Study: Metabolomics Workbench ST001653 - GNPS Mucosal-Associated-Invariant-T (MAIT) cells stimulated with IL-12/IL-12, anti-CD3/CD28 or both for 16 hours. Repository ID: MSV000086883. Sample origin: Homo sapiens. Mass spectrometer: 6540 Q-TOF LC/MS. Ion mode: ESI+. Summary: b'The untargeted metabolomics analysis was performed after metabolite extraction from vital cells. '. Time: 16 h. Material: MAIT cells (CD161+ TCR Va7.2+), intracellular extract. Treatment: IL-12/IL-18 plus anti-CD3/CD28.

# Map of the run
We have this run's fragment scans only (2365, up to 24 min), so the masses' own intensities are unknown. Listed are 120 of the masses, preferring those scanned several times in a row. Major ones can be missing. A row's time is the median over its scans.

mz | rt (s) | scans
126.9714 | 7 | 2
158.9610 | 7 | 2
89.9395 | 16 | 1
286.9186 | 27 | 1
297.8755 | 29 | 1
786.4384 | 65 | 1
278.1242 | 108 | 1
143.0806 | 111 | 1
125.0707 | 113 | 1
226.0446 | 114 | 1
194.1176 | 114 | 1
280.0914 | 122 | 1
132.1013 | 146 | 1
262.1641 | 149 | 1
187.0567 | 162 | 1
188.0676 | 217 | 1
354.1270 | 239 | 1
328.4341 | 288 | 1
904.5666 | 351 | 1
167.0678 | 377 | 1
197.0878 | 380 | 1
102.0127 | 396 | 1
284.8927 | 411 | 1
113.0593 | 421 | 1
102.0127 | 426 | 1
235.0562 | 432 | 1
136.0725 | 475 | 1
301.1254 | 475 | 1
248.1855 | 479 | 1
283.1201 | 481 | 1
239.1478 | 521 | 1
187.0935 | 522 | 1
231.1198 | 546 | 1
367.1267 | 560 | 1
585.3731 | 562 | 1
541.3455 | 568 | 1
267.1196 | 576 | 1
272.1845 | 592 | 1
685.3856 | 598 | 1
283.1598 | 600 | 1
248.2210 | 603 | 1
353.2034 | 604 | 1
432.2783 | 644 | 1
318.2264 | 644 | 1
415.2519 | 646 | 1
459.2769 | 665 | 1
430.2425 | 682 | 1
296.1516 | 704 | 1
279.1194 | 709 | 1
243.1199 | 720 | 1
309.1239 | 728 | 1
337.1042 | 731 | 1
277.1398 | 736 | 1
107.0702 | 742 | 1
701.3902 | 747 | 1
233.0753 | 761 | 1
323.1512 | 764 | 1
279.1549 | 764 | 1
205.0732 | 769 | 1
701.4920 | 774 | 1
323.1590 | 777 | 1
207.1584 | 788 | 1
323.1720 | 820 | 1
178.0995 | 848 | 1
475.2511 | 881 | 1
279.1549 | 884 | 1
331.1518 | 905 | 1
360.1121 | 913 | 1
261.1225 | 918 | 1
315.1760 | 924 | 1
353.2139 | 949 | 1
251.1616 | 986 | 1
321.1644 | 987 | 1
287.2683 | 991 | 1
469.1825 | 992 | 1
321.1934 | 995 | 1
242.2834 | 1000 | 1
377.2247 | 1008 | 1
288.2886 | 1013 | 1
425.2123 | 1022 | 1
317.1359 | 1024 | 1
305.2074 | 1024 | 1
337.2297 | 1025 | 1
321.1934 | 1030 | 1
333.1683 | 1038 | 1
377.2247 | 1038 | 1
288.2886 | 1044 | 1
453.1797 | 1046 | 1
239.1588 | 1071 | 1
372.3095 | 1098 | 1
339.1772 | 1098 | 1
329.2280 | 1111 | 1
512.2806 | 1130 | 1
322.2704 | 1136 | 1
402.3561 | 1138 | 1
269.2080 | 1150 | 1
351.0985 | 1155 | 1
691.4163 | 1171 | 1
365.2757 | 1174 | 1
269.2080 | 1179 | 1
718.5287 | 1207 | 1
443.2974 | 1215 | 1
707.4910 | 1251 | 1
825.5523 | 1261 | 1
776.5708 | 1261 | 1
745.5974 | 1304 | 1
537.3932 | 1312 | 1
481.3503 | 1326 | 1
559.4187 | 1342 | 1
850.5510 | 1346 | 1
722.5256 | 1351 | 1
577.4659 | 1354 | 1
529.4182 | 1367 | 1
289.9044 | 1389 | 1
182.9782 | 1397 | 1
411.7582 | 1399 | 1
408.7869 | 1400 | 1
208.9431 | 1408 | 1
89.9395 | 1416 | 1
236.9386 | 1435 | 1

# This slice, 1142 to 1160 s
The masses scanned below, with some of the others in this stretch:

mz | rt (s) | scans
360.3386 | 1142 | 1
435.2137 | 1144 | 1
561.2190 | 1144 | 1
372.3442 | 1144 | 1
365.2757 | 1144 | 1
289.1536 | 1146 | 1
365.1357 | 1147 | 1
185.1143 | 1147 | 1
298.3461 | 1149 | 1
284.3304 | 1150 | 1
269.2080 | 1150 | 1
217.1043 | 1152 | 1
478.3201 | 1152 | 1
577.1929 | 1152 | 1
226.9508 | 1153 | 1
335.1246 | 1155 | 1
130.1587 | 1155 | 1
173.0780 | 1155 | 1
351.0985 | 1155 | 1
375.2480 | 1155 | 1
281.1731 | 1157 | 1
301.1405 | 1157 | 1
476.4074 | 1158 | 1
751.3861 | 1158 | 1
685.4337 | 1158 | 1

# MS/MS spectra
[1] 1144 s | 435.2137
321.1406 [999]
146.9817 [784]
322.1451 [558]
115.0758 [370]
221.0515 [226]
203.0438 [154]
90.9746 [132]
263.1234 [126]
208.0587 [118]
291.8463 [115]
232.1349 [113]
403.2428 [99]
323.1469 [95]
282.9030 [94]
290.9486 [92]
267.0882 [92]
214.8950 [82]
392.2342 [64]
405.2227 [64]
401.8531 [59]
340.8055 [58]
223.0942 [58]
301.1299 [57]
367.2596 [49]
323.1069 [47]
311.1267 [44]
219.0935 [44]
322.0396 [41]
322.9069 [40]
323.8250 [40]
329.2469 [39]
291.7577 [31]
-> Neutral losses: C8H13NO5 to 232.1349. No confident formula. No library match.

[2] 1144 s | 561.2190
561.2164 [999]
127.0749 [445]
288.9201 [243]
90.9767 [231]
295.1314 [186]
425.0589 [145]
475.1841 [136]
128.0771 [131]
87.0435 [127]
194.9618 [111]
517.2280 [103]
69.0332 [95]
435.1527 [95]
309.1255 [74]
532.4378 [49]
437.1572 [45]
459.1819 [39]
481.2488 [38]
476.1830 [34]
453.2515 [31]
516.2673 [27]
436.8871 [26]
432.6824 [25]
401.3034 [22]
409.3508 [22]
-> Neutral losses: CO2 to 517.2280. No confident formula. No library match.

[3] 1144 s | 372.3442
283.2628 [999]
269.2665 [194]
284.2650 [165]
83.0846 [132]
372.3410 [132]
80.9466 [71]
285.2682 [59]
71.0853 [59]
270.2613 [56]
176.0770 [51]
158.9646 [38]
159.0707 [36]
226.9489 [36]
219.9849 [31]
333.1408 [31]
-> No confident formula. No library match.

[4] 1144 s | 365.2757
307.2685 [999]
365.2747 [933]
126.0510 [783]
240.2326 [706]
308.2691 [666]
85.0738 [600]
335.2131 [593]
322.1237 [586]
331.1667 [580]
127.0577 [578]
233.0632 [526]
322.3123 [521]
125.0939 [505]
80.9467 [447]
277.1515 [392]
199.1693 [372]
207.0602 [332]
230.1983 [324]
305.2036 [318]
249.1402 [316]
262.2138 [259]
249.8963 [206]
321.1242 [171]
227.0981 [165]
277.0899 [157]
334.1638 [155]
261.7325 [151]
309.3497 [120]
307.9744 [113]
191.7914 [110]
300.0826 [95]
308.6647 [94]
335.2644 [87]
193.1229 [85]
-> Ion formula probably C19H38N2NaO3+. A better scan would help confirm this. Much of the strong signal is not assigned to this ion.

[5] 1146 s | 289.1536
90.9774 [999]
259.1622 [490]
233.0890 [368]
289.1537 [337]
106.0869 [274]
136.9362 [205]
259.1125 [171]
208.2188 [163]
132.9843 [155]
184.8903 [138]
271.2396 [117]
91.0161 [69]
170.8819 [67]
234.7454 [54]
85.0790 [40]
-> Ion formula probably C12H27NaO4P+. A better scan would help confirm this. Much of the strong signal is not assigned to this ion.

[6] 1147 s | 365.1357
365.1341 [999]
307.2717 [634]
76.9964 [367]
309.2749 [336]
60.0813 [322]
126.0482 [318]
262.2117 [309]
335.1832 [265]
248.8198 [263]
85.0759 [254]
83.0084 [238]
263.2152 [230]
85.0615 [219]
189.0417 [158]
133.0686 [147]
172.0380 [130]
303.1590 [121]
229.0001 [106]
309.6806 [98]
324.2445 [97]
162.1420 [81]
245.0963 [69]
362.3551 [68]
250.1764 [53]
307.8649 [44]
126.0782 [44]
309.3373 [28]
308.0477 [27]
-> No confident formula. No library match.

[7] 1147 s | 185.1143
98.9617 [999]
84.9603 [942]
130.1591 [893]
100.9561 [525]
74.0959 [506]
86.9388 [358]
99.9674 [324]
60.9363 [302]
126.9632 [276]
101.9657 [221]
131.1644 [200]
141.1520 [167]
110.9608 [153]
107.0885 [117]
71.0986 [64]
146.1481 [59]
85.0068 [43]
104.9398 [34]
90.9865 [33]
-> No confident formula. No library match.

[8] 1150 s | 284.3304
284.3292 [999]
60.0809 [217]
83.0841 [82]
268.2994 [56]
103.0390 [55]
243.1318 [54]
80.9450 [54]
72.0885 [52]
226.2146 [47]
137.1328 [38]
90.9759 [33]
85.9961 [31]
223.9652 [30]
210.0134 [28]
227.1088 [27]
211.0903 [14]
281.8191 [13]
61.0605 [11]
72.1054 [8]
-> The ion is C19H42N+.

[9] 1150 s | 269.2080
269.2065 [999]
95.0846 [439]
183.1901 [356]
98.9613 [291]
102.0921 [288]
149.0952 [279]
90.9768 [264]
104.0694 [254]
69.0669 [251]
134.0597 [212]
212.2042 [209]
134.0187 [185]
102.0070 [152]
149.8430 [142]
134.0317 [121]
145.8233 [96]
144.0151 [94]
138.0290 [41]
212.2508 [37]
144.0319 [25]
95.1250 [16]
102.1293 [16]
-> No confident formula. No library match.

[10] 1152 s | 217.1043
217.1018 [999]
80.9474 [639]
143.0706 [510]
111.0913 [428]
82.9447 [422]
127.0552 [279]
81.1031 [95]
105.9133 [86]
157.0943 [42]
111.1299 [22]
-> No confident formula. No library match.

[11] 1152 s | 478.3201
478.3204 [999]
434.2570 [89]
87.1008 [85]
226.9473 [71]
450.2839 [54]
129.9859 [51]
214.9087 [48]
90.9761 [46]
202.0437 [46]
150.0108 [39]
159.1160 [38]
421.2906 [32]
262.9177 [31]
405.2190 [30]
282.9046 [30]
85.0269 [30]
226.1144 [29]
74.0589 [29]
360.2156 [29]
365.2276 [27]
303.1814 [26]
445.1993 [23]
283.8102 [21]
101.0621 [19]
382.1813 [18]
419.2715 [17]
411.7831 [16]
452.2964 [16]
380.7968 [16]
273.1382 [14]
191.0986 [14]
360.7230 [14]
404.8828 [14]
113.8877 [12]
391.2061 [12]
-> Ion formula probably C33H40N3+.

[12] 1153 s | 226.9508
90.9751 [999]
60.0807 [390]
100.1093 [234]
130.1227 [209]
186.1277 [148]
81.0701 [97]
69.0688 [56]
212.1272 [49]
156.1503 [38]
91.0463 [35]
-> No confident formula. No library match.

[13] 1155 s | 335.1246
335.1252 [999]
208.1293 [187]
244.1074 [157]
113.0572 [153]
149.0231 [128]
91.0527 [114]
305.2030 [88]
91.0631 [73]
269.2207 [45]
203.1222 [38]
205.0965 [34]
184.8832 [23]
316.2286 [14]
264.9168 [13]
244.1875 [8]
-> Ion formula probably C19H20NaO4+.
Annotated peaks: 335.1252 precursor; 244.1074 C13H17NaO3+•; 149.0231 C8H5O3+; 113.0572 C4H10NaO2+

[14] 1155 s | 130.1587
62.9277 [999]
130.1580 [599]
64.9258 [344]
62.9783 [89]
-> Ion formula probably C8H20N+. Much of the strong signal is not assigned to this ion.

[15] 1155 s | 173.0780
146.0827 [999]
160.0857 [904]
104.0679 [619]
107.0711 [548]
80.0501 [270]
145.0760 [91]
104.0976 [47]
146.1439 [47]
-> No confident formula. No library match.

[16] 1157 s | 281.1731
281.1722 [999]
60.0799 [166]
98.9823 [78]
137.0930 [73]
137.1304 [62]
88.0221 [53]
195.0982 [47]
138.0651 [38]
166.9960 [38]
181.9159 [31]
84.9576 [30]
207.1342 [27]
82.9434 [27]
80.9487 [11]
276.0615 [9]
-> Ion formula probably C14H26NaO4+. This ion alone may not settle the call.

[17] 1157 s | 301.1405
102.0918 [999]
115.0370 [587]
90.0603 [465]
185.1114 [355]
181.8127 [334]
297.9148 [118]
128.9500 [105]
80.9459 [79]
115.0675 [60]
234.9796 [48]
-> Ion formula probably C16H22NaO4+. Much of the strong signal is not assigned to this ion.

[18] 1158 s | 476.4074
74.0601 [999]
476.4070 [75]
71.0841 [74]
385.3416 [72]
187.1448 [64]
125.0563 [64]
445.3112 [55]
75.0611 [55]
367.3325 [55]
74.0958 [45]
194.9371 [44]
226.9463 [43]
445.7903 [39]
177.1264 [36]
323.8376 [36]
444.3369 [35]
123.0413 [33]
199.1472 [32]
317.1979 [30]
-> Tentative formulas, best first: C30H54NO3+, score 0.25. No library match.

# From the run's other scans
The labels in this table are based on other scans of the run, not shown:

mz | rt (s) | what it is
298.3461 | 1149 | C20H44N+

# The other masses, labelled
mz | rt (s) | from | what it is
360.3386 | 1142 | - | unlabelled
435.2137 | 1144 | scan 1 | unlabelled
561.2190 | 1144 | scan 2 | unlabelled
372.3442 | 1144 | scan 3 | unlabelled
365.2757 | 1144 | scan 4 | tentatively C19H38N2NaO3+ (the spectrum may be mixed)
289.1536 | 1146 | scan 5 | tentatively C12H27NaO4P+ (the spectrum may be mixed)
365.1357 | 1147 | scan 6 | unlabelled
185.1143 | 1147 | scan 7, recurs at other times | unlabelled (perhaps background, or a peak's tail)
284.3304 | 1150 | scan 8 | probably C19H42N+
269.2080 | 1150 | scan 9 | unlabelled
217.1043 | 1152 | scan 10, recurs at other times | unlabelled (perhaps background, or a peak's tail)
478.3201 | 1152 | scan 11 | tentatively C33H40N3+
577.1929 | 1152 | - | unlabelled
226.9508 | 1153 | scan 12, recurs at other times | unlabelled (perhaps background, or a peak's tail)
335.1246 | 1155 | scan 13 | tentatively C19H20NaO4+
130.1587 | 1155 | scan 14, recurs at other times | tentatively C8H20N+ (the spectrum may be mixed) (perhaps background, or a peak's tail)
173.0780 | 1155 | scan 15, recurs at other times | unlabelled (perhaps background, or a peak's tail)
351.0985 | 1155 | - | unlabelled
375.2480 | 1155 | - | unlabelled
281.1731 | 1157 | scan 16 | tentatively C14H26NaO4+
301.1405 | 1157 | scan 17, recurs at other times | tentatively C16H22NaO4+ (the spectrum may be mixed) (perhaps background, or a peak's tail)
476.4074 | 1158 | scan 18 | unlabelled
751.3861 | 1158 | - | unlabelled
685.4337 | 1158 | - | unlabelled